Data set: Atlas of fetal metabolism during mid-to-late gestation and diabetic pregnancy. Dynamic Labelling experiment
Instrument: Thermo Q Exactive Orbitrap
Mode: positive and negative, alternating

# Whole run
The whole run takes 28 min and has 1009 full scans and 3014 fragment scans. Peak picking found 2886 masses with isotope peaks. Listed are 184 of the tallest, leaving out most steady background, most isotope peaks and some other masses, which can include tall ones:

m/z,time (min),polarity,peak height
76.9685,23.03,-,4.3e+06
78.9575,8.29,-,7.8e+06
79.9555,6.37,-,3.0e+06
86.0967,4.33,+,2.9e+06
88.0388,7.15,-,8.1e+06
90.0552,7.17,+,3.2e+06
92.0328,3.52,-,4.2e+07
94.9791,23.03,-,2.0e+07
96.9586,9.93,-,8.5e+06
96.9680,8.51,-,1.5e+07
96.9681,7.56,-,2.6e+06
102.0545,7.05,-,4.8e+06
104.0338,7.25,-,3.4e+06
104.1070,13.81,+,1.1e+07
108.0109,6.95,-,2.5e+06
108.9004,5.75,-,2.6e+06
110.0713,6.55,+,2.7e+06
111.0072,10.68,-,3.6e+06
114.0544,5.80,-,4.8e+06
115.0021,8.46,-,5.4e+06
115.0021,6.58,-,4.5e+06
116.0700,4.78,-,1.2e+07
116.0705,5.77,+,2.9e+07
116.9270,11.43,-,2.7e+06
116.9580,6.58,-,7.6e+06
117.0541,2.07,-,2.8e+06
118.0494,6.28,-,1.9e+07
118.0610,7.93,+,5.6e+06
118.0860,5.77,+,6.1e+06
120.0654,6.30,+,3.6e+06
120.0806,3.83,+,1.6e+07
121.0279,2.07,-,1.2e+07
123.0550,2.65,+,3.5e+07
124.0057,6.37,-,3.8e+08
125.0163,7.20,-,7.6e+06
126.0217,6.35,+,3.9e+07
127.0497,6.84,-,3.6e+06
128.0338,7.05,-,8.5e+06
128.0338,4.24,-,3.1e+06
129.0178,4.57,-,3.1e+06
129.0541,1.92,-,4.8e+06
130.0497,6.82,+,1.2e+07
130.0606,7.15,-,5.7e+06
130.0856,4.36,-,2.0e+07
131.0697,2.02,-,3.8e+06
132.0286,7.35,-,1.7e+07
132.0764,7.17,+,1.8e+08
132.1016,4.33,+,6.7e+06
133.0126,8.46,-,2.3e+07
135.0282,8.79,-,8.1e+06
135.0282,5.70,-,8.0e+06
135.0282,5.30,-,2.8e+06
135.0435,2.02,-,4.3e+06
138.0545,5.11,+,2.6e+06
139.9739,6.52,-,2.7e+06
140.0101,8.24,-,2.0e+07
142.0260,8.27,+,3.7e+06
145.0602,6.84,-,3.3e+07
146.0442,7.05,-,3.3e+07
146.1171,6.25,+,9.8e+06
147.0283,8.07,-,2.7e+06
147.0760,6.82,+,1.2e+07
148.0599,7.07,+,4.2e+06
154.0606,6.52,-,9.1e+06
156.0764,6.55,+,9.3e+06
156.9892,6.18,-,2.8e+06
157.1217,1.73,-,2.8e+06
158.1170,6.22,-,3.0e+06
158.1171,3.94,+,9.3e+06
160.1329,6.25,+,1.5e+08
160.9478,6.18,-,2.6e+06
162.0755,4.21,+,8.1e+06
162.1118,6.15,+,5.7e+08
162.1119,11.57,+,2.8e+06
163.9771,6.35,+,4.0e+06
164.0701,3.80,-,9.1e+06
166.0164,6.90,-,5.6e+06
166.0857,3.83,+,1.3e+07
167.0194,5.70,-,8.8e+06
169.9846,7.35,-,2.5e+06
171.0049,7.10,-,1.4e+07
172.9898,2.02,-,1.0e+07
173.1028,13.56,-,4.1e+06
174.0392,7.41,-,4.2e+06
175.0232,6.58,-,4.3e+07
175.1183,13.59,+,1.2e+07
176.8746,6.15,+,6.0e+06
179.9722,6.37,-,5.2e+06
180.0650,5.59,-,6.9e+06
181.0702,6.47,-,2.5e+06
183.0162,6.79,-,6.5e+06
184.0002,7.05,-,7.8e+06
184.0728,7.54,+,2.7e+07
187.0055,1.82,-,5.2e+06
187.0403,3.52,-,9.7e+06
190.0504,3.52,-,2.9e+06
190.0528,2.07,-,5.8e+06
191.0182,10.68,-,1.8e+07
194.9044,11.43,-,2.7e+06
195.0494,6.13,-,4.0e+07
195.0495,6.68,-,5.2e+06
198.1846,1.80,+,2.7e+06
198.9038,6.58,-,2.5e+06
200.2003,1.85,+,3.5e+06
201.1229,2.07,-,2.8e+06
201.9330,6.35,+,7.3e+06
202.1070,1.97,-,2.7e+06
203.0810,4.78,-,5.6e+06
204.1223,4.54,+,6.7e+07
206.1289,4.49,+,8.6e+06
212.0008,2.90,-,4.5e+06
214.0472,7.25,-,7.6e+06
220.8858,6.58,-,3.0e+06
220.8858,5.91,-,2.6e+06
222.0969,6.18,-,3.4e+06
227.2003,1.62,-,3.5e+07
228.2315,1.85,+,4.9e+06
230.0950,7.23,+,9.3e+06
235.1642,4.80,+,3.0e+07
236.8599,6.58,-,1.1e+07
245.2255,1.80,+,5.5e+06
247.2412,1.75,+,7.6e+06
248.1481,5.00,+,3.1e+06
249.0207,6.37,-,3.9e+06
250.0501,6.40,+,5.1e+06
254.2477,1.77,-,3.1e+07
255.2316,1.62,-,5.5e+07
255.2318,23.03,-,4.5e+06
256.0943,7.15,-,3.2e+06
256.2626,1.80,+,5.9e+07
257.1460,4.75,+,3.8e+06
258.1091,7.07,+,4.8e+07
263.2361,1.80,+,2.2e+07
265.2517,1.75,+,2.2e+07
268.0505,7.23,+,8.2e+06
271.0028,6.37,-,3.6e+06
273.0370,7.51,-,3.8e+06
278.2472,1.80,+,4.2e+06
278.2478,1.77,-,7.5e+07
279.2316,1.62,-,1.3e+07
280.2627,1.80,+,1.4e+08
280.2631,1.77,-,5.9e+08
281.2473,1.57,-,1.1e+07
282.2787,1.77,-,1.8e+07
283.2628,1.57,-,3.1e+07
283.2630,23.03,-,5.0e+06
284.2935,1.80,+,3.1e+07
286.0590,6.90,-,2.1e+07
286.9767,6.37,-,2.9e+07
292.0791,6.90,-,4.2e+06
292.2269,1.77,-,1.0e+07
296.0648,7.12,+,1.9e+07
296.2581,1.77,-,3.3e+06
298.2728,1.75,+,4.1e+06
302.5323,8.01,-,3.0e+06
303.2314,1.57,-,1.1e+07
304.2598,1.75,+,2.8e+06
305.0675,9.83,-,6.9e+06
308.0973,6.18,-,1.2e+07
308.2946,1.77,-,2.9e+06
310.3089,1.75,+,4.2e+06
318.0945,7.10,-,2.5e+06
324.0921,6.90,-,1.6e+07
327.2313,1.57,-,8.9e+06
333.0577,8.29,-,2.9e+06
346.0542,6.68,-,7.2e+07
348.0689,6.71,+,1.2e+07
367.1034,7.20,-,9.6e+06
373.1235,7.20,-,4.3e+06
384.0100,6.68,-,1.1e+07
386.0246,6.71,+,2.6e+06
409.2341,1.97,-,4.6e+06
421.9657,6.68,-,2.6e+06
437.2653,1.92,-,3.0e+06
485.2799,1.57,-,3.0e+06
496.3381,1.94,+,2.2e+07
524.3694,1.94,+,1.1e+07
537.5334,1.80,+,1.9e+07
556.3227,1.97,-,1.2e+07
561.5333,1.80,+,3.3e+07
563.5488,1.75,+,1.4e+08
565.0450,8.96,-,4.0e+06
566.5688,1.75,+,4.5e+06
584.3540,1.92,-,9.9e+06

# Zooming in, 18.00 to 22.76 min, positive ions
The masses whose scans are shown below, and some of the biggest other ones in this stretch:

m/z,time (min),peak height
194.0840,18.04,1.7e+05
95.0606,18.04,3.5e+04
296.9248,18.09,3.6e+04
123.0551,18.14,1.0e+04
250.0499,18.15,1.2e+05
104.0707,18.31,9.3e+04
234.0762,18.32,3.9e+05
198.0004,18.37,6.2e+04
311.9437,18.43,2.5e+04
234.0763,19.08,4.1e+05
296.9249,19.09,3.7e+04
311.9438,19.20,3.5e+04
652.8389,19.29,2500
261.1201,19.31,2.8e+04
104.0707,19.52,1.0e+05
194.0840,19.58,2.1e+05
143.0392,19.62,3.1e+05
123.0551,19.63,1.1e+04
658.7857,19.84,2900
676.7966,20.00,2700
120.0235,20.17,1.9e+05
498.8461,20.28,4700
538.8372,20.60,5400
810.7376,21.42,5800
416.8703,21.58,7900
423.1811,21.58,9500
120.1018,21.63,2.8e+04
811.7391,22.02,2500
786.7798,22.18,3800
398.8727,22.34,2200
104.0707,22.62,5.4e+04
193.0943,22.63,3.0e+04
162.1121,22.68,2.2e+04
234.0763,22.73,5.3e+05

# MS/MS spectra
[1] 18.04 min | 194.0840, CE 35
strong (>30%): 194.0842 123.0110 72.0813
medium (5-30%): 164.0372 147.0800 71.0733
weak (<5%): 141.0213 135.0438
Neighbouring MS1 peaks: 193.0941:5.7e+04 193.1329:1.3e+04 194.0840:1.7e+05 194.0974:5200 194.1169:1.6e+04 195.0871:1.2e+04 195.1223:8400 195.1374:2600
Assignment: Tentative composition C7H16NO3S+. Estimated probability 0.77.
Fragment ions:
  72.0813 = C4H10N+ loss of C3H6O3S
  123.0110 = C3H7O3S+ loss of C4H9N
  164.0372 = C5H10NO3S+ loss of C2H6
  194.0842 = C7H16NO3S+ (precursor)

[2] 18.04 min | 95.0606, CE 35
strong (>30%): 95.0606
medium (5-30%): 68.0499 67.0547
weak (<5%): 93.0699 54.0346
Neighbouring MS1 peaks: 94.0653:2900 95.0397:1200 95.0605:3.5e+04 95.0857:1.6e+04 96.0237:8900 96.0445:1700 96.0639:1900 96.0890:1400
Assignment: Likely formula C5H6N2 ([M+H]+, ion C5H7N2+).

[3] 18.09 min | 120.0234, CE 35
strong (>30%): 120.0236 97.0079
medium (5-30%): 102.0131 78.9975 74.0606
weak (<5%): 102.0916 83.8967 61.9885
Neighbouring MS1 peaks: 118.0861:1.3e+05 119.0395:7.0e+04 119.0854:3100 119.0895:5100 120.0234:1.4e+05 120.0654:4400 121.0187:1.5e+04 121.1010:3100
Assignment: Losses from the precursor: H2O to 102.0131. No confident formula. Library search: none.

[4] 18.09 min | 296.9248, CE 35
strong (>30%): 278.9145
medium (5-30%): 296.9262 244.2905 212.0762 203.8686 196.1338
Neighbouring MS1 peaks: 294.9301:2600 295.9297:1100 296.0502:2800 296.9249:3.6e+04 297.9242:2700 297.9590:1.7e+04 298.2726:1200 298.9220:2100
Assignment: Likely inorganic or metal-containing ion. This scan alone may not settle the call. Estimated probability 0.78.

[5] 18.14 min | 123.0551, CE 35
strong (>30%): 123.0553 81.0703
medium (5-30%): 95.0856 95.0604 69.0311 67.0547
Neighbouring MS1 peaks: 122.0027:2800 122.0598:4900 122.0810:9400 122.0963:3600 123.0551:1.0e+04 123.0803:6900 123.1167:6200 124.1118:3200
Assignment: Tentative composition C6H7N2O+. The spectrum may be mixed.

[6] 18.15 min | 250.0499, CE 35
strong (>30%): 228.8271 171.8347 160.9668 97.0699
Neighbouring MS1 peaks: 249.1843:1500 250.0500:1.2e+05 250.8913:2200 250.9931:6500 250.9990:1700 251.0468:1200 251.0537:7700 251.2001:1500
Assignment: Likely inorganic or metal-containing ion. Estimated probability 0.65.

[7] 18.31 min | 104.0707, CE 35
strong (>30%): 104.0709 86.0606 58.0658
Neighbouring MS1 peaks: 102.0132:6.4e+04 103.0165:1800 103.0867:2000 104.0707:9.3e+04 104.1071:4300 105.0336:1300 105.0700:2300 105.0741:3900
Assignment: Tentatively 3-aminoisobutanoic acid, CC(CN)C(=O)O or a related isomer (C4H9NO2, [M+H]+). Estimated probability 0.58.
Fragment ions:
  58.0658 = C3H8N+ loss of CH2O2
  86.0606 = C4H8NO+ loss of H2O
  104.0709 = C4H10NO2+ (precursor)
Candidates for C4H9NO2 [M+H]+, with the chance of each:
  3-aminoisobutanoic acid, CC(CN)C(=O)O (50%)
  other (50%)

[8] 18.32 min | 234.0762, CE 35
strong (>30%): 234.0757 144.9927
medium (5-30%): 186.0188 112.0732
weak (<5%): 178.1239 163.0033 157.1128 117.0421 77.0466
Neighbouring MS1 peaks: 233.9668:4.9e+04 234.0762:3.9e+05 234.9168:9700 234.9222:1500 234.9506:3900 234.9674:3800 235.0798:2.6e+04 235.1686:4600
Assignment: Tentatively C[N+](C)(CCO)CCCS(=O)(=O)[O-] (C7H17NO4S, [M+Na]+). Estimated probability 0.53. Likely class: Organic sulfonic acids and derivatives.
Fragment ions:
  112.0732 = C4H11NNaO+ loss of C3H6O3S
  144.9927 = C3H6NaO3S+ loss of C4H11NO
  234.0757 = C7H17NNaO4S+ (precursor)
Candidates for C7H17NO4S [M+Na]+, with the chance of each:
  C[N+](C)(CCO)CCCS(=O)(=O)[O-] (53%)
  other (47%)

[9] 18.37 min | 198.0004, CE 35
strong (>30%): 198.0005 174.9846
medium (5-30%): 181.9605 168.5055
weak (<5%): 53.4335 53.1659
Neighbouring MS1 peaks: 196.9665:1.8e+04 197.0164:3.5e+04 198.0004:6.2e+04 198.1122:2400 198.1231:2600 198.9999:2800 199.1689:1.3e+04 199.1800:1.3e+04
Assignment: Likely inorganic or metal-containing ion. This scan alone may not settle the call. Estimated probability 0.78.

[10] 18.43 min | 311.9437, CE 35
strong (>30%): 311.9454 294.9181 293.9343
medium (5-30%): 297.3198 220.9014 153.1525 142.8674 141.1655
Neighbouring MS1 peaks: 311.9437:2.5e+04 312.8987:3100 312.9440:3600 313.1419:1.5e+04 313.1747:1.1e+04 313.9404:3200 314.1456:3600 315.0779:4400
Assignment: Likely inorganic or metal-containing ion. Estimated probability 0.65.

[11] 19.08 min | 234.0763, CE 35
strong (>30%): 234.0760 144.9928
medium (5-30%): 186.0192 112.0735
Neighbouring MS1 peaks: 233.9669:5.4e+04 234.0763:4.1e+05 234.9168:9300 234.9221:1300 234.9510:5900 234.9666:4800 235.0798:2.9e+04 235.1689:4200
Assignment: Tentatively C[N+](C)(CCO)CCCS(=O)(=O)[O-] (C7H17NO4S, [M+Na]+). Estimated probability 0.53. Likely class: Organic sulfonic acids and derivatives.
Fragment ions:
  112.0735 = C4H11NNaO+ loss of C3H6O3S
  144.9928 = C3H6NaO3S+ loss of C4H11NO
  234.0760 = C7H17NNaO4S+ (precursor)
Candidates for C7H17NO4S [M+Na]+, with the chance of each:
  C[N+](C)(CCO)CCCS(=O)(=O)[O-] (53%)
  other (47%)

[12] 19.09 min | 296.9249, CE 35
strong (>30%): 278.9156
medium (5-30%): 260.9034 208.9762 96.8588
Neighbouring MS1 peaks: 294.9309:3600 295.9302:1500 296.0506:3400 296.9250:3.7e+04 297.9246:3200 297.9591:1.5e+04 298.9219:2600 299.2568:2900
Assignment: Likely inorganic or metal-containing ion. Estimated probability 0.65.

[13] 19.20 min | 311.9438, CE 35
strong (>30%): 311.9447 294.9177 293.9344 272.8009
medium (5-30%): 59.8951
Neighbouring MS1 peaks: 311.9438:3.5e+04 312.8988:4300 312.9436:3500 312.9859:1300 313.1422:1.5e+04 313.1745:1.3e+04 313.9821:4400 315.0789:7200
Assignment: Likely inorganic or metal-containing ion. Estimated probability 0.65.

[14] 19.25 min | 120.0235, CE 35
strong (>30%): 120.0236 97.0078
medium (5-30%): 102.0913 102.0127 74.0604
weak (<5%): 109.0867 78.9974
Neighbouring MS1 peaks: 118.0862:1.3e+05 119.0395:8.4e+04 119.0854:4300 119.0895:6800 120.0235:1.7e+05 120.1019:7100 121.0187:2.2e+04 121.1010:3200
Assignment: Losses from the precursor: H2O to 102.0127. No confident formula. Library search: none.

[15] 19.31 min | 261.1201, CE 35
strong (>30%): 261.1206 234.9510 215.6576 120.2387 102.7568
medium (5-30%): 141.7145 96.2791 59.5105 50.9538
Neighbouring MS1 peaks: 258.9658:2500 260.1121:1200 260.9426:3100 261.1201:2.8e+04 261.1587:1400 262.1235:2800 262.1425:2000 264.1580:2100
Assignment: Composition C12H18N2NaO3+; not identified further. This ion alone may not settle the call. Much of the strong signal is not assigned to this ion.

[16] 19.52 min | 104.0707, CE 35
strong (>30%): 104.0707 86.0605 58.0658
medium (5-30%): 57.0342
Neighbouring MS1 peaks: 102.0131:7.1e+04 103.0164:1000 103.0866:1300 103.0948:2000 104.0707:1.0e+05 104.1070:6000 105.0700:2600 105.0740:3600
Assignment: Tentatively 3-aminoisobutanoic acid, CC(CN)C(=O)O or a related isomer (C4H9NO2, [M+H]+). Estimated probability 0.58.
Fragment ions:
  57.0342 = C3H5O+ loss of CH5NO
  58.0658 = C3H8N+ loss of CH2O2
  86.0605 = C4H8NO+ loss of H2O
  104.0707 = C4H10NO2+ (precursor)
Candidates for C4H9NO2 [M+H]+, with the chance of each:
  3-aminoisobutanoic acid, CC(CN)C(=O)O (50%)
  other (50%)

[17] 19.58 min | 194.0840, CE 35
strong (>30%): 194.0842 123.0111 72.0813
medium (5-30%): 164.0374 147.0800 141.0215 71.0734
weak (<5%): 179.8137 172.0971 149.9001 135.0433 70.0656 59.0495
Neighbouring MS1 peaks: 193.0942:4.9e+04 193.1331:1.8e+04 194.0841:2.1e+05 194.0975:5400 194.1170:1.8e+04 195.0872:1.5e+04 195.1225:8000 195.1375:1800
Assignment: Tentative composition C7H16NO3S+. Estimated probability 0.77.
Fragment ions:
  72.0813 = C4H10N+ loss of C3H6O3S
  123.0111 = C3H7O3S+ loss of C4H9N
  164.0374 = C5H10NO3S+ loss of C2H6
  194.0842 = C7H16NO3S+ (precursor)

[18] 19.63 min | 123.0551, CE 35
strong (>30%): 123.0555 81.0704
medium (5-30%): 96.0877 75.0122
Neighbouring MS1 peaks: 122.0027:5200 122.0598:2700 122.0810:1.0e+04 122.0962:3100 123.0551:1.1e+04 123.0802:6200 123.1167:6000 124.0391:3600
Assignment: Composition C6H7N2O+; not identified further. This scan alone may not settle the call. The spectrum may be mixed.

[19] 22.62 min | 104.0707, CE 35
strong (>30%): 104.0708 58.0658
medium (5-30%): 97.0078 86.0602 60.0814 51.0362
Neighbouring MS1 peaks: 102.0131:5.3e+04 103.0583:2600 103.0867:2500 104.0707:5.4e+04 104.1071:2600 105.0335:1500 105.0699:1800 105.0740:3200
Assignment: Likely formula C4H9NO2 ([M+H]+, ion C4H10NO2+). Estimated probability 0.77.
Fragment ions:
  58.0658 = C3H8N+ loss of CH2O2
  60.0814 = C3H10N+ loss of CO2
  86.0602 = C4H8NO+ loss of H2O
  104.0708 = C4H10NO2+ (precursor)
Candidates for C4H9NO2 [M+H]+, with the chance of each:
  N-Ethylglycine, CCNCC(=O)O (23%)
  3-amino-1-hydroxybutan-2-one, CC(N)C(=O)CO (3%)
  Dimethylglycine, CN(C)CC(=O)O (3%)
  other (71%)

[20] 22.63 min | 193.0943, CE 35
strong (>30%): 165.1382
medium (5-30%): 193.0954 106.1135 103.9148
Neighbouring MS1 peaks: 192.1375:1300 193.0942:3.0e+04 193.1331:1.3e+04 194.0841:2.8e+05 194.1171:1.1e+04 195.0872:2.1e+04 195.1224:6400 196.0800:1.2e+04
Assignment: Composition C8H14N2NaO2+; not identified further. This ion alone may not settle the call. Much of the strong signal is not assigned to this ion.

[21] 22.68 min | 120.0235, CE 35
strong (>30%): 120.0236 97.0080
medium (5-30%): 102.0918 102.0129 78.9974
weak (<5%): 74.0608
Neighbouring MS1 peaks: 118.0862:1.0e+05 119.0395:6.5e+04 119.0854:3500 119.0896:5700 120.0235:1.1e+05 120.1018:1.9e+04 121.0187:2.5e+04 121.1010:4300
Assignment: No confident formula. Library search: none.

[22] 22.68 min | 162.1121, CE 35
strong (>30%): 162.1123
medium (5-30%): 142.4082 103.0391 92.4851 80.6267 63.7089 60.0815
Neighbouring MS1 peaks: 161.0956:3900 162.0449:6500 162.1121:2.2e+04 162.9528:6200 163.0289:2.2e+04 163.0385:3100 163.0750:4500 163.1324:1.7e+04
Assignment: Composition C7H16NO3+; not identified further. This scan alone may not settle the call.

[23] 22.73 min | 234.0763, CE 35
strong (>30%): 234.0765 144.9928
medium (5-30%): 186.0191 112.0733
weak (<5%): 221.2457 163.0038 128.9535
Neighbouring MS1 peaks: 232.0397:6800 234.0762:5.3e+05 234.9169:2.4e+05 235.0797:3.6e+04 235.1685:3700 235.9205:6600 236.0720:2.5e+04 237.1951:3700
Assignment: Tentatively C[N+](C)(CCO)CCCS(=O)(=O)[O-] (C7H17NO4S, [M+Na]+). Estimated probability 0.53. Likely class: Organic sulfonic acids and derivatives.
Fragment ions:
  112.0733 = C4H11NNaO+ loss of C3H6O3S
  144.9928 = C3H6NaO3S+ loss of C4H11NO
  234.0765 = C7H17NNaO4S+ (precursor)
Candidates for C7H17NO4S [M+Na]+, with the chance of each:
  C[N+](C)(CCO)CCCS(=O)(=O)[O-] (53%)
  other (47%)

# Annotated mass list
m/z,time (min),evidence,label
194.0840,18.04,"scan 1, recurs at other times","tentatively C7H16NO3S+ (perhaps background, or a peak's tail)"
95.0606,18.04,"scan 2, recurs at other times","probably C5H6N2 [M+H]+ (perhaps background, or a peak's tail)"
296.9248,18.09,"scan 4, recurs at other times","probably an inorganic or metal-containing ion (perhaps background, or a peak's tail)"
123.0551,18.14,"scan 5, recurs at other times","tentatively C6H7N2O+ (the spectrum may be mixed) (perhaps background, or a peak's tail)"
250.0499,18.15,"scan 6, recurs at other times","probably an inorganic or metal-containing ion (perhaps background, or a peak's tail)"
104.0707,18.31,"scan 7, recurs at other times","tentatively 3-aminoisobutanoic acid or an isomer, C4H9NO2 [M+H]+ (perhaps background, or a peak's tail)"
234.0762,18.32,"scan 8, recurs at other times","tentatively C[N+](C)(CCO)CCCS(=O)(=O)[O-], C7H17NO4S [M+Na]+, usually a lab contaminant (perhaps background, or a peak's tail)"
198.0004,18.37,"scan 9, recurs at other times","probably an inorganic or metal-containing ion (perhaps background, or a peak's tail)"
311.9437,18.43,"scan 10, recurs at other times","probably an inorganic or metal-containing ion (perhaps background, or a peak's tail)"
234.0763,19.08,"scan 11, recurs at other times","tentatively C[N+](C)(CCO)CCCS(=O)(=O)[O-], C7H17NO4S [M+Na]+, usually a lab contaminant (perhaps background, or a peak's tail)"
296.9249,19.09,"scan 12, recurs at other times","probably an inorganic or metal-containing ion (perhaps background, or a peak's tail)"
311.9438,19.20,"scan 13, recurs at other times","probably an inorganic or metal-containing ion (perhaps background, or a peak's tail)"
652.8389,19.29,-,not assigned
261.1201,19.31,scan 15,probably C12H18N2NaO3+ (the spectrum may be mixed)
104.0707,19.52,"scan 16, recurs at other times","tentatively 3-aminoisobutanoic acid or an isomer, C4H9NO2 [M+H]+ (perhaps background, or a peak's tail)"
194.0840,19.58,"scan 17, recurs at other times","tentatively C7H16NO3S+ (perhaps background, or a peak's tail)"
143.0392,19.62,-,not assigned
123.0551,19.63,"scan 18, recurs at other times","probably C6H7N2O+ (the spectrum may be mixed) (perhaps background, or a peak's tail)"
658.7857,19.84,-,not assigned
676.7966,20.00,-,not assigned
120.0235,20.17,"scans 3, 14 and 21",not assigned
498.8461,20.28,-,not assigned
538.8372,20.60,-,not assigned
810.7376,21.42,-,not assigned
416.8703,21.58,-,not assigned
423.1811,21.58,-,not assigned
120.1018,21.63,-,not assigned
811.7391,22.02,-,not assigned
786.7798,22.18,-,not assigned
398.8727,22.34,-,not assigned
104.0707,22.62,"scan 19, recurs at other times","probably C4H9NO2 [M+H]+ (perhaps background, or a peak's tail)"
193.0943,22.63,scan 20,probably C8H14N2NaO2+ (the spectrum may be mixed)
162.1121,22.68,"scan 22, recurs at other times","probably C7H16NO3+ (perhaps background, or a peak's tail)"
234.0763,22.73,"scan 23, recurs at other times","tentatively C[N+](C)(CCO)CCCS(=O)(=O)[O-], C7H17NO4S [M+Na]+, usually a lab contaminant (perhaps background, or a peak's tail)"